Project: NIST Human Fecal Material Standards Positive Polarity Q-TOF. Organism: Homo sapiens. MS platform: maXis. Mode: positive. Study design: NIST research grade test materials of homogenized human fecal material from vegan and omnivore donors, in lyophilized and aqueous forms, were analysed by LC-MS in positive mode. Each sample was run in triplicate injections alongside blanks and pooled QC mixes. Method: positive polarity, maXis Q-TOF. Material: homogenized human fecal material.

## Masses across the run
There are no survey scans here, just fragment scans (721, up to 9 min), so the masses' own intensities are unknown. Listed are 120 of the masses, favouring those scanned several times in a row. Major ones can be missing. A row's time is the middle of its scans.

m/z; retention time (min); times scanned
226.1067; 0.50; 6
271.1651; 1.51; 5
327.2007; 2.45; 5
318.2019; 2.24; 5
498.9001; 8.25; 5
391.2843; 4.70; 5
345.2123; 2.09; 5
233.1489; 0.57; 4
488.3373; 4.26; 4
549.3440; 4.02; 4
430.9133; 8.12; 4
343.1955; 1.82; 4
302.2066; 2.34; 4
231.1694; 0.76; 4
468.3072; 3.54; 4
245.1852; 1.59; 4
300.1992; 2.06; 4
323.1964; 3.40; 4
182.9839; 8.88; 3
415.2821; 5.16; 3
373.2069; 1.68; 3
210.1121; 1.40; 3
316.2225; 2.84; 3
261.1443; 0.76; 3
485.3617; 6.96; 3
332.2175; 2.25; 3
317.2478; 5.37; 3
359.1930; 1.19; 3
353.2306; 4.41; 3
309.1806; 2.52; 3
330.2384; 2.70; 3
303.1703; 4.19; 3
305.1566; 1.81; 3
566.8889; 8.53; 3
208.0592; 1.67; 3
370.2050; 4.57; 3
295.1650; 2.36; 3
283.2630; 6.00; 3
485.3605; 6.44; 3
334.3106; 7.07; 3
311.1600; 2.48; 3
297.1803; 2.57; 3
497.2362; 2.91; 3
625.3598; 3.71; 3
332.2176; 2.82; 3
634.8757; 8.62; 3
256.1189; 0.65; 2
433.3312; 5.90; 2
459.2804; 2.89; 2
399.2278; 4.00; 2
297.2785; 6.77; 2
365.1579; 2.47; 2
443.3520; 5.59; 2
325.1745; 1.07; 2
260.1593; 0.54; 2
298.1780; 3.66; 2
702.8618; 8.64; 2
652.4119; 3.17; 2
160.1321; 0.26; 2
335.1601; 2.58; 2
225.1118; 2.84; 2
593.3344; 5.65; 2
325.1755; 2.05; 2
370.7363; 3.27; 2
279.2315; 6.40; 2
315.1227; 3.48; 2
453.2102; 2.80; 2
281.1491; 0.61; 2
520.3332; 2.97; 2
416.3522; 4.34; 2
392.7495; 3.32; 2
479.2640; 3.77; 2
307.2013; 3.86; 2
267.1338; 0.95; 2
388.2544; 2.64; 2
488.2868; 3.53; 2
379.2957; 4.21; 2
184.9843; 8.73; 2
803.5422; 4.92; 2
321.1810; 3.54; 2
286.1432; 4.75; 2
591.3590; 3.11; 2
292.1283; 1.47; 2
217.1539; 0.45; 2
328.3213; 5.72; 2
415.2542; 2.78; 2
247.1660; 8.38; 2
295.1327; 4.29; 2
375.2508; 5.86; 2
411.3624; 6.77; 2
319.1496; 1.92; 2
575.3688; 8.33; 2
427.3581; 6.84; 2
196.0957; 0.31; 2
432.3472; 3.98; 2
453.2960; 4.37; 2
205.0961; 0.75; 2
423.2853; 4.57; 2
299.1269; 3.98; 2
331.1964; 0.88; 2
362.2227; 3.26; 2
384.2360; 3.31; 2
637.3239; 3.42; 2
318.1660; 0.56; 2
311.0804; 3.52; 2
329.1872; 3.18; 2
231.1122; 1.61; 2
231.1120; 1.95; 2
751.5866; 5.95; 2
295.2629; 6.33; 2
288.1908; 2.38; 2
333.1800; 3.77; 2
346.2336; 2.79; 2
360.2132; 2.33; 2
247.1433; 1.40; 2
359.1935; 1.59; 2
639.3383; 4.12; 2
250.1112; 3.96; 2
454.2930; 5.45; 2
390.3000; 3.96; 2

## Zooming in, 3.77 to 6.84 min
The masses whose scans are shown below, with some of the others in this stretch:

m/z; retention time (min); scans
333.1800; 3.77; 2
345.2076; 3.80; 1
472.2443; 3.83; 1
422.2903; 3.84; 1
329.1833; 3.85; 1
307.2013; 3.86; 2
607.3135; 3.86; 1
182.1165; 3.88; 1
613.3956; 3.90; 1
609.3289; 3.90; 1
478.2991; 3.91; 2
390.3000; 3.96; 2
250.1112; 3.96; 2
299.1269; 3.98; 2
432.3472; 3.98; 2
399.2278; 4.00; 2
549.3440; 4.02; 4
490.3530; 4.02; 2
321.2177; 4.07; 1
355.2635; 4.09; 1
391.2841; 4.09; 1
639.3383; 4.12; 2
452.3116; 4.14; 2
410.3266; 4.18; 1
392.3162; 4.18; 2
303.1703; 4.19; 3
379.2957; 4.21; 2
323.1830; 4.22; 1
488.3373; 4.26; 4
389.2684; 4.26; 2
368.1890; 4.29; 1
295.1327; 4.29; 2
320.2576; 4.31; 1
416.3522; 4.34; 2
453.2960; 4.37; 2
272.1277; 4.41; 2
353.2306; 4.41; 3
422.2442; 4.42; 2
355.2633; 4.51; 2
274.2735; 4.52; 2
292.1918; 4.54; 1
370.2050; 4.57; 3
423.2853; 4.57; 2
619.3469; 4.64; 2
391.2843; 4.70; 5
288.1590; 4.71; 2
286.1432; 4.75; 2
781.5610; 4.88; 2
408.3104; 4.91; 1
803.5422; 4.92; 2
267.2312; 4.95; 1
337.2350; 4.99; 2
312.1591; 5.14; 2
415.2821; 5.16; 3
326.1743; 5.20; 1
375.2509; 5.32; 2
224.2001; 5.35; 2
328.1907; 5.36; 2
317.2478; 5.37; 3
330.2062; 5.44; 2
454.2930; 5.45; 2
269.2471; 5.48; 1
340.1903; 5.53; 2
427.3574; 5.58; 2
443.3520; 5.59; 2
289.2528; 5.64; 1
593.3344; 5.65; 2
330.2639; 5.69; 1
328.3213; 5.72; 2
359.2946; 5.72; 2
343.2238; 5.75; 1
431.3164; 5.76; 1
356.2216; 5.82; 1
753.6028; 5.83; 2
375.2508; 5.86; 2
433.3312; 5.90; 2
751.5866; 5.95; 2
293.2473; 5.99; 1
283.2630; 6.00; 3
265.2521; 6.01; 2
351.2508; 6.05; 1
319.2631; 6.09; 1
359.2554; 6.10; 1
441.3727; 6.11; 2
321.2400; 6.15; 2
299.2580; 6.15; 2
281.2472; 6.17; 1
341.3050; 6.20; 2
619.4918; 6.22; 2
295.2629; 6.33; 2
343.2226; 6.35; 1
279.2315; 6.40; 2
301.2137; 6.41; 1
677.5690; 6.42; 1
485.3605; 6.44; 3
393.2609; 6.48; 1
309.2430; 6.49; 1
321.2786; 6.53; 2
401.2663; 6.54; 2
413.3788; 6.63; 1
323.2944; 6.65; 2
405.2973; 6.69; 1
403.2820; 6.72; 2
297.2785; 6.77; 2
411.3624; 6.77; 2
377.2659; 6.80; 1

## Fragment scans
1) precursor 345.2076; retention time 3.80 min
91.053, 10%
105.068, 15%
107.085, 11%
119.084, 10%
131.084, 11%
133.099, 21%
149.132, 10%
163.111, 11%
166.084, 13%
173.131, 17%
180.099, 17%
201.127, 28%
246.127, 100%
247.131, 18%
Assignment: Ion formula probably C21H29O4+. This scan alone may not settle the call.

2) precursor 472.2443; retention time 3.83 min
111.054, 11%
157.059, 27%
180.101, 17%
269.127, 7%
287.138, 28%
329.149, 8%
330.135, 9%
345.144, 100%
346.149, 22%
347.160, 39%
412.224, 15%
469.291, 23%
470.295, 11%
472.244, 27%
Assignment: Fragments with one fitting formula: 111.054 C5H7N2O+. Ranked ion formulas (unconfirmed): C25H34N3O6+ 0.13.

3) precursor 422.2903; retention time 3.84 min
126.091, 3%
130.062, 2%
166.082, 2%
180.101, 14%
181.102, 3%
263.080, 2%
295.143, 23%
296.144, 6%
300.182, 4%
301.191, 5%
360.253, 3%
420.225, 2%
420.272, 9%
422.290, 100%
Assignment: Fragments with one fitting formula: 126.091 C7H12NO+.

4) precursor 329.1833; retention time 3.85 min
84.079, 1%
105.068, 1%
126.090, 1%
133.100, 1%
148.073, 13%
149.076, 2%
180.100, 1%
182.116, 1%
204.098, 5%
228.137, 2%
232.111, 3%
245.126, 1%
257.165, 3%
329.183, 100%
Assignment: Ion formula probably C17H26N2NaO3+. This scan alone may not settle the call.
Annotated peaks: 329.183 precursor; 228.137 C15H18NO+; 204.098 C10H15NNaO2+; 182.116 C10H16NO2+; 180.100 C10H14NO2+; 148.073 C7H11NNaO+; 133.100 C10H13+; 126.090 C7H12NO+; 84.079 C5H10N+

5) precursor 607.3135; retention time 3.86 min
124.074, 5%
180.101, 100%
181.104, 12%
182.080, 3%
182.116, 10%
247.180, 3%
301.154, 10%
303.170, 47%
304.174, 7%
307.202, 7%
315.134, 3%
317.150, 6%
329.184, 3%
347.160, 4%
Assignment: Likely formula C33H42N4O7 ([M+H]+, ion C33H43N4O7+). Class: Tetrapyrroles and derivatives.
Annotated peaks: 317.150 C22H21O2+; 307.202 C22H27O+; 182.116 C10H16NO2+; 180.101 C10H14NO2+; 124.074 C7H10NO+

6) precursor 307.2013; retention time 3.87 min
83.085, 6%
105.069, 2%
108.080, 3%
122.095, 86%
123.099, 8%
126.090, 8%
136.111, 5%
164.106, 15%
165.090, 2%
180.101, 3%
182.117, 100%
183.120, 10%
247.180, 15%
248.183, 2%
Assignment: Ion formula probably C17H27N2O3+.
Annotated peaks: 247.180 C15H23N2O+; 182.117 C10H16NO2+; 164.106 C10H14NO+; 136.111 C9H14N+; 126.090 C7H12NO+; 122.095 C8H12N+; 83.085 C6H11+

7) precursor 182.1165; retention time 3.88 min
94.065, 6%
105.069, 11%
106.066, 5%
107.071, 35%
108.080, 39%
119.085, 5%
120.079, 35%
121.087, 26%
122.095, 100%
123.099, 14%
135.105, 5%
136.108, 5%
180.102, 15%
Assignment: Likely formula C10H15NO2 ([M+H]+, ion C10H16NO2+).
Annotated peaks: 122.095 C8H12N+; 121.087 C8H11N+•; 119.085 C9H11+; 108.080 C7H10N+; 107.071 C7H9N+•; 105.069 C8H9+; 94.065 C6H8N+

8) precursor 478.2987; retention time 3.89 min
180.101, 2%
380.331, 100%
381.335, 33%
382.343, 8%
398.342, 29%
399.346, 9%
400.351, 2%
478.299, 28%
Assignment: Ion formula probably C27H44NO4S+.

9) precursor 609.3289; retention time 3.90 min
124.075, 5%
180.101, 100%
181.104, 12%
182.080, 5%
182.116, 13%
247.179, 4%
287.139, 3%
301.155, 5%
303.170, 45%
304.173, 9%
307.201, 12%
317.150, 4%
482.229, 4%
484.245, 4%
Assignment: Ion formula probably C33H45N4O7+.
Structure candidates for C33H44N4O7 [M+H]+, most likely first: CCC1=C(C)C(Cc2[nH]c(Cc3[nH]c(CC4NC(=O)C(C)=C4CCO)c(C)c3CCC(=O)O)c(CCC(=O)O)c2C)NC1=O, p=19%; none of these, p=81%
Annotated peaks: 484.245 C31H34NO4+; 482.229 C31H32NO4+; 301.155 C22H21O+; 182.116 C10H16NO2+; 182.080 C9H12NO3+; 180.101 C10H14NO2+; 124.075 C7H10NO+

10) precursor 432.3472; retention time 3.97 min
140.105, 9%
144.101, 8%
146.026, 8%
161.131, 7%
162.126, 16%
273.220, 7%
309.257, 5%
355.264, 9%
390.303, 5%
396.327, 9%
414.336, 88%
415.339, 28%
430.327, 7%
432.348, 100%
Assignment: Fragments with one fitting formula: 162.126 C11H16N+, 161.131 C12H17+, 144.101 C7H14NO2+.

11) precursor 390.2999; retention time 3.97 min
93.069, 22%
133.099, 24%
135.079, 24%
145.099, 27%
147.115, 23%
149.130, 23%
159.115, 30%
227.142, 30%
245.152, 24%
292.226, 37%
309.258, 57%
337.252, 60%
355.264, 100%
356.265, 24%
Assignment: Likely formula C24H39NO3 ([M+H]+, ion C24H40NO3+). Class: Steroids and steroid derivatives.
Annotated peaks: 337.252 C24H33O+; 292.226 C18H30NO2+; 245.152 C16H21O2+; 159.115 C12H15+; 147.115 C11H15+; 145.099 C11H13+; 135.079 C9H11O+; 133.099 C10H13+; 93.069 C7H9+

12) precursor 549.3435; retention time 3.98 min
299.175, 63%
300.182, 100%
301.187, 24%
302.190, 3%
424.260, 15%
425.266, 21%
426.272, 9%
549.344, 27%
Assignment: Likely formula C32H44N4O4 ([M+H]+, ion C32H45N4O4+). Class: Tetrapyrroles and derivatives. This scan alone may not settle the call.
Annotated peaks: 549.344 precursor; 425.266 C27H37O4+; 424.260 C30H34NO+; 299.175 C23H23+

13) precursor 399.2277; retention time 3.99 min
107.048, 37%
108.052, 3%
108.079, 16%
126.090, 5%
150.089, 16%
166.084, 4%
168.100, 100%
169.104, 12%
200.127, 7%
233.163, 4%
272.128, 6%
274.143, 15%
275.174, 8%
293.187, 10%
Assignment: Likely formula C23H30N2O4 ([M+H]+, ion C23H31N2O4+).
Annotated peaks: 293.187 C21H25O+; 275.174 C16H23N2O2+; 272.128 C16H18NO3+; 233.163 C14H21N2O+; 200.127 C10H18NO3+; 168.100 C9H14NO2+; 150.089 C9H12NO+; 126.090 C7H12NO+; 108.079 C7H10N+; 107.048 C7H7O+

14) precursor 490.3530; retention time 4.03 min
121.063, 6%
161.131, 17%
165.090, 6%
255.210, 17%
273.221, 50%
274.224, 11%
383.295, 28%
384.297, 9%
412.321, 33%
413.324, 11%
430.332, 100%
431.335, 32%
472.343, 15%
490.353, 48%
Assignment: Ion formula C29H48NO5+; adduct and structure open.

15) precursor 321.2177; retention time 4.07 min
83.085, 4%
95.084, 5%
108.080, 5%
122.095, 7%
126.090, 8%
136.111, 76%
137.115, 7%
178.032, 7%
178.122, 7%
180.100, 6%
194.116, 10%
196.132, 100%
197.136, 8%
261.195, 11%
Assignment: Ion formula probably C18H29N2O3+.
Annotated peaks: 261.195 C16H25N2O+; 196.132 C11H18NO2+; 194.116 C11H16NO2+; 180.100 C10H14NO2+; 178.122 C11H16NO+; 136.111 C9H14N+; 126.090 C7H12NO+; 122.095 C8H12N+; 108.080 C7H10N+; 95.084 C7H11+; 83.085 C6H11+

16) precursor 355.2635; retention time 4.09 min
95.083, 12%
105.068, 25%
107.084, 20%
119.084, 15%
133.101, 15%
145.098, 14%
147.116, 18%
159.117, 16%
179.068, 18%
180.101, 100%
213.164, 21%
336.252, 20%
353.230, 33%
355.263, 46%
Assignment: Ion formula C24H35O2+; adduct and structure open. This scan alone may not settle the call. Much of the strong signal is not assigned to this ion.

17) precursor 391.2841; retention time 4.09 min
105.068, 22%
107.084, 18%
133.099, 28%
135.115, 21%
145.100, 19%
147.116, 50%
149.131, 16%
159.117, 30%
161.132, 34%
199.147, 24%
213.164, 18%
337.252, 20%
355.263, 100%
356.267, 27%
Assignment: Ion formula C24H39O4+; adduct and structure open. Class: Steroids and steroid derivatives.
Annotated peaks: 199.147 C15H19+; 161.132 C12H17+; 149.131 C11H17+; 147.116 C11H15+; 145.100 C11H13+; 135.115 C10H15+; 133.099 C10H13+; 107.084 C8H11+; 105.068 C8H9+

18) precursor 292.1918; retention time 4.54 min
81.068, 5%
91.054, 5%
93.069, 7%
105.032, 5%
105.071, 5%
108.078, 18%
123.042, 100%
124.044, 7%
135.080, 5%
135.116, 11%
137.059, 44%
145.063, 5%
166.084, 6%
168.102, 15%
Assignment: Ion formula C17H26NO3+; adduct and structure open.
Annotated peaks: 166.084 C9H12NO2+; 145.063 C10H9O+; 137.059 C8H9O2+; 135.116 C10H15+; 135.080 C9H11O+; 123.042 C7H7O2+; 105.032 C7H5O+; 93.069 C7H9+; 91.054 C7H7+

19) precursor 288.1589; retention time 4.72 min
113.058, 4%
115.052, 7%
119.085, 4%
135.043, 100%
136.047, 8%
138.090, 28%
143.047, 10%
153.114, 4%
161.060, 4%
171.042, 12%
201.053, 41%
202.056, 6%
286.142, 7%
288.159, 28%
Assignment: Likely formula C17H21NO3 ([M+H]+, ion C17H22NO3+). Class: Benzodioxoles.
Annotated peaks: 288.159 precursor; 201.053 C12H9O3+; 171.042 C11H7O2+; 143.047 C10H7O+; 138.090 C8H12NO+; 135.043 C8H7O2+; 119.085 C9H11+; 115.052 C9H7+

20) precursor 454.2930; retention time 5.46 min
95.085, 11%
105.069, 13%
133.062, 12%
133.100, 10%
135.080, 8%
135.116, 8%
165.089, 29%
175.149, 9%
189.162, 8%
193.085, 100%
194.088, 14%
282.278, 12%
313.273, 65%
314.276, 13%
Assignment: LPE 16:0, C21H44NO7P, [M+H]+; lysophosphatidylethanolamine by its class-specific fragments.
Annotated peaks: 282.278 C18H36NO+; 193.085 C11H13O3+; 189.162 C14H21+; 165.089 C10H13O2+; 135.116 C10H15+; 135.080 C9H11O+; 133.100 C10H13+; 105.069 C8H9+; 95.085 C7H11+

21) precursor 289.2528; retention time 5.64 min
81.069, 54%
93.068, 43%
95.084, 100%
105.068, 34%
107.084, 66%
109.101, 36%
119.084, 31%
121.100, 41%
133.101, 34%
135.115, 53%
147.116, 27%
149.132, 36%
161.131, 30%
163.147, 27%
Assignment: Ion formula C20H33O+; adduct and structure open.
Annotated peaks: 163.147 C12H19+; 161.131 C12H17+; 149.132 C11H17+; 147.116 C11H15+; 135.115 C10H15+; 133.101 C10H13+; 121.100 C9H13+; 119.084 C9H11+; 109.101 C8H13+; 107.084 C8H11+; 95.084 C7H11+; 93.068 C7H9+; 81.069 C6H9+

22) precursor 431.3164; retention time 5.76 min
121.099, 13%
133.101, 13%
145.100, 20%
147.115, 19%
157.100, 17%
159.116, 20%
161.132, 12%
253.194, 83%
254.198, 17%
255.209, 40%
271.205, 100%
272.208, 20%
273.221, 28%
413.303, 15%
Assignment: Ion formula C27H43O4+; adduct and structure open. Class: Steroids and steroid derivatives.
Annotated peaks: 413.303 C27H41O3+; 271.205 C19H27O+; 255.209 C19H27+; 253.194 C19H25+; 161.132 C12H17+; 159.116 C12H15+; 157.100 C12H13+; 147.115 C11H15+; 145.100 C11H13+; 133.101 C10H13+; 121.099 C9H13+

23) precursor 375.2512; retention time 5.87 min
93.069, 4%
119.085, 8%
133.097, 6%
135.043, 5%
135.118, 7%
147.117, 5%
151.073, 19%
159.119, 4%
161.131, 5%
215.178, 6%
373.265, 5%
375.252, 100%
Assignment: Fragments with one fitting formula: 161.131 C12H17+, 119.085 C9H11+, 93.069 C7H9+.

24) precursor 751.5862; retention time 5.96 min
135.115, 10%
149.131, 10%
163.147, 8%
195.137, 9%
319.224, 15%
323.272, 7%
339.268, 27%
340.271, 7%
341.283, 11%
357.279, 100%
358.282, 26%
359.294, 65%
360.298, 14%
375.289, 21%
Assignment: Ion formula probably C48H79O6+.

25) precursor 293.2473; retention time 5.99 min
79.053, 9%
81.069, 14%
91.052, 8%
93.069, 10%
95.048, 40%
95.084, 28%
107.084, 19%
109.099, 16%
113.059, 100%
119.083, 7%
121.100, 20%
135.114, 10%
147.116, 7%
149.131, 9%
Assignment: Likely formula C19H32O2 ([M+H]+, ion C19H33O2+).
Annotated peaks: 149.131 C11H17+; 147.116 C11H15+; 121.100 C9H13+; 113.059 C6H9O2+; 107.084 C8H11+; 95.084 C7H11+; 95.048 C6H7O+; 93.069 C7H9+; 91.052 C7H7+; 81.069 C6H9+; 79.053 C6H7+

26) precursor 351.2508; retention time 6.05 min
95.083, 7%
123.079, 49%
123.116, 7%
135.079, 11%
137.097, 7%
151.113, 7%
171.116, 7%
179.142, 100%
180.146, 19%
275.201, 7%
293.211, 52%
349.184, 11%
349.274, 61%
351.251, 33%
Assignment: Fragments with one fitting formula: 123.116 C9H15+.

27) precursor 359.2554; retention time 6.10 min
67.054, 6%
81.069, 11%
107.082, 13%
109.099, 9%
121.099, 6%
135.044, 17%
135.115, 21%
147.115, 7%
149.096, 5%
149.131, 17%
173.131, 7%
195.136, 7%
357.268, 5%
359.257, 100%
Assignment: Fragments with one fitting formula: 173.131 C13H17+, 149.131 C11H17+, 81.069 C6H9+, 67.054 C5H7+. Ranked ion formulas (unconfirmed): C21H36NaO3+ 0.12.

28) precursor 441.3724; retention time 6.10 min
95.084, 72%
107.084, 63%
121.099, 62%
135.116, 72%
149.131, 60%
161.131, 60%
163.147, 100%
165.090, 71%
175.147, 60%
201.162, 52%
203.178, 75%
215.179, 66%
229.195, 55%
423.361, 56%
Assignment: Ion formula C30H49O2+; adduct and structure open. Class: Prenol lipids.
Annotated peaks: 423.361 C30H47O+; 215.179 C16H23+; 203.178 C15H23+; 201.162 C15H21+; 175.147 C13H19+; 165.090 C10H13O2+; 163.147 C12H19+; 161.131 C12H17+; 149.131 C11H17+; 135.116 C10H15+; 121.099 C9H13+; 107.084 C8H11+; 95.084 C7H11+

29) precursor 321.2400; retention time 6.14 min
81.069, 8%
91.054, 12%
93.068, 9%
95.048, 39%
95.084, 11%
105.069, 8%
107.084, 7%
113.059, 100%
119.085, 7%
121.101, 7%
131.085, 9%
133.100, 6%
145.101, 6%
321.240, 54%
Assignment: Ranked ion formulas (unconfirmed): C20H33O3+ 0.50; C18H34NaO3+ 0.11. Under C20H33O3+: assigned ions: 145.101 C11H13+, 133.100 C10H13+, 131.085 C10H11+, 121.101 C9H13+, 119.085 C9H11+, 113.059 C6H9O2+, 107.084 C8H11+, 105.069 C8H9+, 95.084 C7H11+, 95.048 C6H7O+, 93.068 C7H9+, 91.054 C7H7+, 81.069 C6H9+.

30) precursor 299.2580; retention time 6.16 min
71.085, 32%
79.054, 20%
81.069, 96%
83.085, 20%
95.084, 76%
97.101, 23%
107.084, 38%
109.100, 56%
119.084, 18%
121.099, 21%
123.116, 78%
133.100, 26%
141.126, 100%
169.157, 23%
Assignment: Tentatively 10-Oxooctadecanoic acid, CCCCCCCCC(=O)CCCCCCCCC(=O)O (C18H34O3, [M+H]+). Class: Fatty Acyls.
Structure candidates for C18H34O3 [M+H]+, most likely first: 10-Oxooctadecanoic acid, CCCCCCCCC(=O)CCCCCCCCC(=O)O, p=65%; none of these, p=35%
Annotated peaks: 169.157 C11H21O+; 141.126 C9H17O+; 133.100 C10H13+; 123.116 C9H15+; 121.099 C9H13+; 119.084 C9H11+; 109.100 C8H13+; 107.084 C8H11+; 97.101 C7H13+; 95.084 C7H11+; 83.085 C6H11+; 81.069 C6H9+; 79.054 C6H7+; 71.085 C5H11+

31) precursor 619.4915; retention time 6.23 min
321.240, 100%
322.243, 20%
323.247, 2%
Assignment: Comes out with scan 30, and together they fit one molecule, C18H34O3, as [M+H]+ there and [2M+Na]+ here. The ion is then C36H68NaO6+.
Annotated peaks: 321.240 C20H33O3+

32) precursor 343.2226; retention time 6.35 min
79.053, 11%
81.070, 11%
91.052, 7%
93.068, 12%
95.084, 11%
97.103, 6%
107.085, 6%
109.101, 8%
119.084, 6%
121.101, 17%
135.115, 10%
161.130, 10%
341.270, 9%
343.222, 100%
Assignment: Ion formula probably C20H32NaO3+. Another ion of the same compound would help confirm this.
Annotated peaks: 343.222 precursor; 161.130 C12H17+; 135.115 C10H15+; 121.101 C9H13+; 119.084 C9H11+; 109.101 C8H13+; 107.085 C8H11+; 95.084 C7H11+; 93.068 C7H9+; 81.070 C6H9+; 79.053 C6H7+

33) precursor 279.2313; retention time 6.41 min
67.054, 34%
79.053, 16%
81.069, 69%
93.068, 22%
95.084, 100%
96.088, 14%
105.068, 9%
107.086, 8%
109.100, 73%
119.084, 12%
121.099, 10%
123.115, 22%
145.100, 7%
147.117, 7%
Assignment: Ion formula C18H31O2+; adduct and structure open. Class: Fatty Acyls.
Annotated peaks: 147.117 C11H15+; 145.100 C11H13+; 123.115 C9H15+; 121.099 C9H13+; 119.084 C9H11+; 109.100 C8H13+; 105.068 C8H9+; 95.084 C7H11+; 93.068 C7H9+; 81.069 C6H9+; 79.053 C6H7+; 67.054 C5H7+

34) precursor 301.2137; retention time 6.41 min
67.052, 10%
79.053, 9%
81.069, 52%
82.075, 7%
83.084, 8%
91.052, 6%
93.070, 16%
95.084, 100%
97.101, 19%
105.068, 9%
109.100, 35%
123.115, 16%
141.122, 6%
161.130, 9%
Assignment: Ion formula probably C18H30NaO2+.
Annotated peaks: 161.130 C12H17+; 123.115 C9H15+; 109.100 C8H13+; 105.068 C8H9+; 97.101 C7H13+; 95.084 C7H11+; 93.070 C7H9+; 83.084 C6H11+; 81.069 C6H9+; 79.053 C6H7+

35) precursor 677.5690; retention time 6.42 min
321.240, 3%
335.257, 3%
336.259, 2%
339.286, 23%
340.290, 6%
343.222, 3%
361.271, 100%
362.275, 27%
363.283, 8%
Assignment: Ion formula probably C42H77O6+. Another ion of the same compound would help confirm this.
Annotated peaks: 361.271 C23H37O3+; 339.286 C21H39O3+

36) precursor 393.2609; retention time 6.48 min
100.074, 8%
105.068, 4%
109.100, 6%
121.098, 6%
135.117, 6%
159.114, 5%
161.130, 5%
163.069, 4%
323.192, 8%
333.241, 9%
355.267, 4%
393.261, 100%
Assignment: Ion formula probably C21H38NaO5+. This scan alone may not settle the call.
Structure candidates for C21H38O5 [M+Na]+, most likely first: CCCCCCCCCCCCCCC1C(=O)OC(CO)C1OC(C)=O, p=6%; 1,4r-diacetoxy-2r-hydroxy-n-heptadeca-16-ene, C=CCCCCCCCCCCCC(CC(O)COC(C)=O)OC(C)=O, p=5%; CCCC1OC(CCCCCCCC(OC(C)=O)C(=O)OC)C(C)C1C (in silico), p=3%; 1,2r-diacetoxy-4r-hydroxy-n-heptadeca-16-ene, C=CCCCCCCCCCCCC(O)CC(COC(C)=O)OC(C)=O, p=3%; none of these, p=83%
Annotated peaks: 393.261 precursor; 333.241 C21H33O3+; 159.114 C12H15+; 135.117 C10H15+; 109.100 C8H13+; 105.068 C8H9+

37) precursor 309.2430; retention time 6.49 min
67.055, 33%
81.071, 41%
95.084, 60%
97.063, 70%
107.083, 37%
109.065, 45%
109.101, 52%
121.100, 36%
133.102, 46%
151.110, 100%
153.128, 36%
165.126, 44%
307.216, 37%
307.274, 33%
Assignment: Likely formula C19H32O3 ([M+H]+, ion C19H33O3+).
Structure candidates for C19H32O3 [M+H]+, most likely first: CCCCCc1cc(C)c(CCCCCCCCC(=O)O)o1, p=13%; none of these, p=87%
Annotated peaks: 165.126 C11H17O+; 151.110 C10H15O+; 121.100 C9H13+; 109.101 C8H13+; 97.063 C6H9O+; 95.084 C7H11+; 67.055 C5H7+

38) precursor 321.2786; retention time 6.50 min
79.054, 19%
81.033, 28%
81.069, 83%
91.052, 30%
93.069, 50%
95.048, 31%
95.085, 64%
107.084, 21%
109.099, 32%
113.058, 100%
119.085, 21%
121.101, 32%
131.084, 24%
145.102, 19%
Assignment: Ion formula C21H37O2+; adduct and structure open.
Annotated peaks: 131.084 C10H11+; 121.101 C9H13+; 119.085 C9H11+; 113.058 C6H9O2+; 109.099 C8H13+; 107.084 C8H11+; 95.085 C7H11+; 95.048 C6H7O+; 93.069 C7H9+; 91.052 C7H7+; 81.069 C6H9+; 81.033 C5H5O+; 79.054 C6H7+

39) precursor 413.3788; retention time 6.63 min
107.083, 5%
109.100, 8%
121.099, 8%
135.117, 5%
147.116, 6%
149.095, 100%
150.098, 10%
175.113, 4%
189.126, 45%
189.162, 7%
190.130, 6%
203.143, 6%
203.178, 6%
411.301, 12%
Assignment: [M+H-H2O]+ of C29H50O2; a weak lead is alpha-Tocopherol, Cc1c(C)c2c(c(C)c1O)CCC(C)(CCCC(C)CCCC(C)CCCC(C)C)O2 or something close to it. This scan alone may not settle the call.
Structure candidates, most likely first: alpha-Tocopherol, Cc1c(C)c2c(c(C)c1O)CCC(C)(CCCC(C)CCCC(C)CCCC(C)C)O2 as [M+H-H2O]+, p=39%; 2,5,7,8-tetramethyl-2-(4,8,12-trimethyltridecyl)chromene, Cc1cc(C)c2c(c1C)OC(C)(CCCC(C)CCCC(C)CCCC(C)C)C=C2 as [M+H]+ (in silico), p=3%; none of these, p=58%
Annotated peaks: 203.178 C15H23+; 189.162 C14H21+; 189.126 C13H17O+; 149.095 C10H13O+; 147.116 C11H15+; 135.117 C10H15+; 121.099 C9H13+; 109.100 C8H13+

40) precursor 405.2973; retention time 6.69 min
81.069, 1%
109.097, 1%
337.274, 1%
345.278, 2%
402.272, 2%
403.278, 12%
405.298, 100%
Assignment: Fragments with one fitting formula: 81.069 C6H9+. Ranked ion formulas (unconfirmed): C25H41O4+ 0.20.

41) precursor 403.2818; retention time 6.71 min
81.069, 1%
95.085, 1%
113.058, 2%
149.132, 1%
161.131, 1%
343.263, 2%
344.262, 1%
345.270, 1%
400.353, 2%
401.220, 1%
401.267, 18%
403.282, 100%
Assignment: Fragments with one fitting formula: 161.131 C12H17+, 149.132 C11H17+, 95.085 C7H11+. Ranked ion formulas (unconfirmed): C25H39O4+ 0.22.

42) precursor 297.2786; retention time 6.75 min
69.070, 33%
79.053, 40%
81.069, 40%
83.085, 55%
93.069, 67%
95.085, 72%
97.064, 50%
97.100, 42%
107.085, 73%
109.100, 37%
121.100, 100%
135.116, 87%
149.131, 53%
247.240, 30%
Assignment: Tentatively the lipid FA 18:1 methyl ester (C19H36O2, [M+H]+).
Annotated peaks: 247.240 C18H31+; 149.131 C11H17+; 135.116 C10H15+; 121.100 C9H13+; 109.100 C8H13+; 107.085 C8H11+; 97.100 C7H13+; 97.064 C6H9O+; 95.085 C7H11+; 93.069 C7H9+; 83.085 C6H11+; 81.069 C6H9+; 79.053 C6H7+; 69.070 C5H9+

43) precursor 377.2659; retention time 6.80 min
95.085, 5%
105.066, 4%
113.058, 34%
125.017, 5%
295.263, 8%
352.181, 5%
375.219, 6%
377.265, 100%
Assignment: Ion formula probably C21H38NaO4+.
Structure candidates for C21H38O4 [M+Na]+, most likely first: CCCCCCC=CCCCCCCCC(=O)CC(O)COC(C)=O (in silico), p=13%; none of these, p=87%
Annotated peaks: 377.265 precursor; 113.058 C6H9O2+; 95.085 C7H11+

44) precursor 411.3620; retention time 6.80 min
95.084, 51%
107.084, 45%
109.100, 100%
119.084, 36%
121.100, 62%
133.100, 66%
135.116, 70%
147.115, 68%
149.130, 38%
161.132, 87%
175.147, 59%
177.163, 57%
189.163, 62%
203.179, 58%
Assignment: Likely formula C29H46O ([M+H]+, ion C29H47O+).
Structure candidates for C29H46O [M+H]+, most likely first: CC1(C)CCC2CCC3(C)C(=CCC4C5(C)CCC(=O)C(C)(C)C5CCC43C)C2C1, p=29%; CC1CCC2(C)CCC3(C)C(=CCC4C5(C)CCC(=O)C(C)C5CCC43C)C2C1C, p=3%; none of these, p=68%
Annotated peaks: 203.179 C15H23+; 189.163 C14H21+; 177.163 C13H21+; 175.147 C13H19+; 149.130 C11H17+; 147.115 C11H15+; 135.116 C10H15+; 133.100 C10H13+; 121.100 C9H13+; 119.084 C9H11+; 109.100 C8H13+; 107.084 C8H11+; 95.084 C7H11+

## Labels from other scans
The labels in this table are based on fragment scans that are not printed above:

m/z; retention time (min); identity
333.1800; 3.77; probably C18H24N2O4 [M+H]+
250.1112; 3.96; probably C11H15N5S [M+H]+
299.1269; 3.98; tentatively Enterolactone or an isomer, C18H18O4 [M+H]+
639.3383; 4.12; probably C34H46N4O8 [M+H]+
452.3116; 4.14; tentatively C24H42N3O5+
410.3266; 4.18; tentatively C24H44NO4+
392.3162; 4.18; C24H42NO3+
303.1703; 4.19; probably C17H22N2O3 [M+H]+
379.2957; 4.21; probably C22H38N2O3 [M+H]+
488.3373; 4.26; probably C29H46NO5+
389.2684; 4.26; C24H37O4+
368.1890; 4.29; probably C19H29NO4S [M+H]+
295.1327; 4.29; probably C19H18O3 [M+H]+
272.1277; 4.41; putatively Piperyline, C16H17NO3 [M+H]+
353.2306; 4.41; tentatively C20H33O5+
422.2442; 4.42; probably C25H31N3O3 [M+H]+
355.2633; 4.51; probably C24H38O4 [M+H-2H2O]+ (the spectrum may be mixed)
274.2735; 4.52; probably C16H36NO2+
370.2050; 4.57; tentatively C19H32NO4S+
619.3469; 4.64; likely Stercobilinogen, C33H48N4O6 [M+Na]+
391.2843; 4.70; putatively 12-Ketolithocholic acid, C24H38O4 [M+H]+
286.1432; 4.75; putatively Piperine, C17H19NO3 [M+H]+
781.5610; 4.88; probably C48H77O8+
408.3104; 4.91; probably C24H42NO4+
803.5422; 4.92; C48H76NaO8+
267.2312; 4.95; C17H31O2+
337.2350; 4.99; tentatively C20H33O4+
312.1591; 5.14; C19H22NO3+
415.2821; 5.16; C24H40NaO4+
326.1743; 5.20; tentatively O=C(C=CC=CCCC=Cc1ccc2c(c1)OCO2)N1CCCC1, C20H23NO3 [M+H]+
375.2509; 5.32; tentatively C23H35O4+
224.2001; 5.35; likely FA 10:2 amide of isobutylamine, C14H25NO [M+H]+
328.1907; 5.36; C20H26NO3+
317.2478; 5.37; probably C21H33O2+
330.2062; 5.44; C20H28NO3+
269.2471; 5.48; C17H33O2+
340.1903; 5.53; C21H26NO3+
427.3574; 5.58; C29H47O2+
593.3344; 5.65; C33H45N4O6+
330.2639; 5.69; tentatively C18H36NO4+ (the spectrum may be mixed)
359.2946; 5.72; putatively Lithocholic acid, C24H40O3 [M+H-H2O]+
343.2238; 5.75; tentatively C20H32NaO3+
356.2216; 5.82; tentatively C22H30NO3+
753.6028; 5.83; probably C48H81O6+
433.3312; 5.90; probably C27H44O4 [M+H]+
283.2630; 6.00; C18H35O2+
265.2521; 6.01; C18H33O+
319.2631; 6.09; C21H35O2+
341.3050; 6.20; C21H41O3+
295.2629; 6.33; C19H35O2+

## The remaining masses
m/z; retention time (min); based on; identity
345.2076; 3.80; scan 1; tentatively C21H29O4+
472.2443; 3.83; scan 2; not assigned
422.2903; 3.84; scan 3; not assigned
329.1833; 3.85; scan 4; tentatively C17H26N2NaO3+
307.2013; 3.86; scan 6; tentatively C17H27N2O3+
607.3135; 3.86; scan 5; probably C33H42N4O7 [M+H]+
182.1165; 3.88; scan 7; probably C10H15NO2 [M+H]+
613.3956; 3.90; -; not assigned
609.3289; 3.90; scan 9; tentatively C33H45N4O7+
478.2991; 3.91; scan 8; tentatively C27H44NO4S+
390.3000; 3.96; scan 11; probably C24H39NO3 [M+H]+
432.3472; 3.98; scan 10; not assigned
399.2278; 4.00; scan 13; probably C23H30N2O4 [M+H]+
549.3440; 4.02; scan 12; probably C32H44N4O4 [M+H]+
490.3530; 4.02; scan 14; probably C29H48NO5+
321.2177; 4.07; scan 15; tentatively C18H29N2O3+
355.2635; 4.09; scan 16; probably C24H35O2+ (the spectrum may be mixed)
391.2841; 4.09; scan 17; C24H39O4+
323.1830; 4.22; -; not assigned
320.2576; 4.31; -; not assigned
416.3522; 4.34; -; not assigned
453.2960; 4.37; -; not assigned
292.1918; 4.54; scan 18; C17H26NO3+
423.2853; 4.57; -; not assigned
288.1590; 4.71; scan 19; probably C17H21NO3 [M+H]+
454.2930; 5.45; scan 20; LPE 16:0, C21H44NO7P [M+H]+
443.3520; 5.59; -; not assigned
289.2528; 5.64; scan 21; C20H33O+
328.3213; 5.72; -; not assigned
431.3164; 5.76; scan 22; C27H43O4+
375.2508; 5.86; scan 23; not assigned
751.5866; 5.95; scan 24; tentatively C48H79O6+
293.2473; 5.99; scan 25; probably C19H32O2 [M+H]+
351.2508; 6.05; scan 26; not assigned
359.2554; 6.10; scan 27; not assigned
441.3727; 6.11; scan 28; C30H49O2+
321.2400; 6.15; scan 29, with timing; probably [M+Na]+ of the molecule that gives 299.2580 (tentatively 10-Oxooctadecanoic acid)
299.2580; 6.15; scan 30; tentatively 10-Oxooctadecanoic acid, C18H34O3 [M+H]+
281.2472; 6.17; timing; probably [M+H-H2O]+ of the molecule that gives 299.2580 (tentatively 10-Oxooctadecanoic acid)
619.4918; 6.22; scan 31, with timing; probably [2M+Na]+ of the molecule that gives 299.2580 (tentatively 10-Oxooctadecanoic acid)
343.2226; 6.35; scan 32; tentatively C20H32NaO3+
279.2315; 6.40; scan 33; C18H31O2+
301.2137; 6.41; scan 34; tentatively C18H30NaO2+
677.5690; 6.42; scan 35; tentatively C42H77O6+
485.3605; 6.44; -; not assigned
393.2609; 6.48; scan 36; tentatively C21H38NaO5+
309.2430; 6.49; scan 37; probably C19H32O3 [M+H]+
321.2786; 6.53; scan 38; C21H37O2+
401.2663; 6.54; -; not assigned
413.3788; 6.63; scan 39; tentatively alpha-Tocopherol or an isomer, C29H50O2 [M+H-H2O]+
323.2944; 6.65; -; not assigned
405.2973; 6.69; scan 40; not assigned
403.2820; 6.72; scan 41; not assigned
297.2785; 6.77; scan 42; tentatively FA 18:1 methyl ester, C19H36O2 [M+H]+
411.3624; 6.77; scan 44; probably C29H46O [M+H]+
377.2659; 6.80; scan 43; tentatively C21H38NaO4+

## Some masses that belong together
- At 6.15 min, 4 masses probably come from one molecule, tentatively 10-Oxooctadecanoic acid (C18H34O3): 299.2580 [M+H]+, 321.2400 [M+Na]+, 281.2472 [M+H-H2O]+ and 619.4918 [2M+Na]+.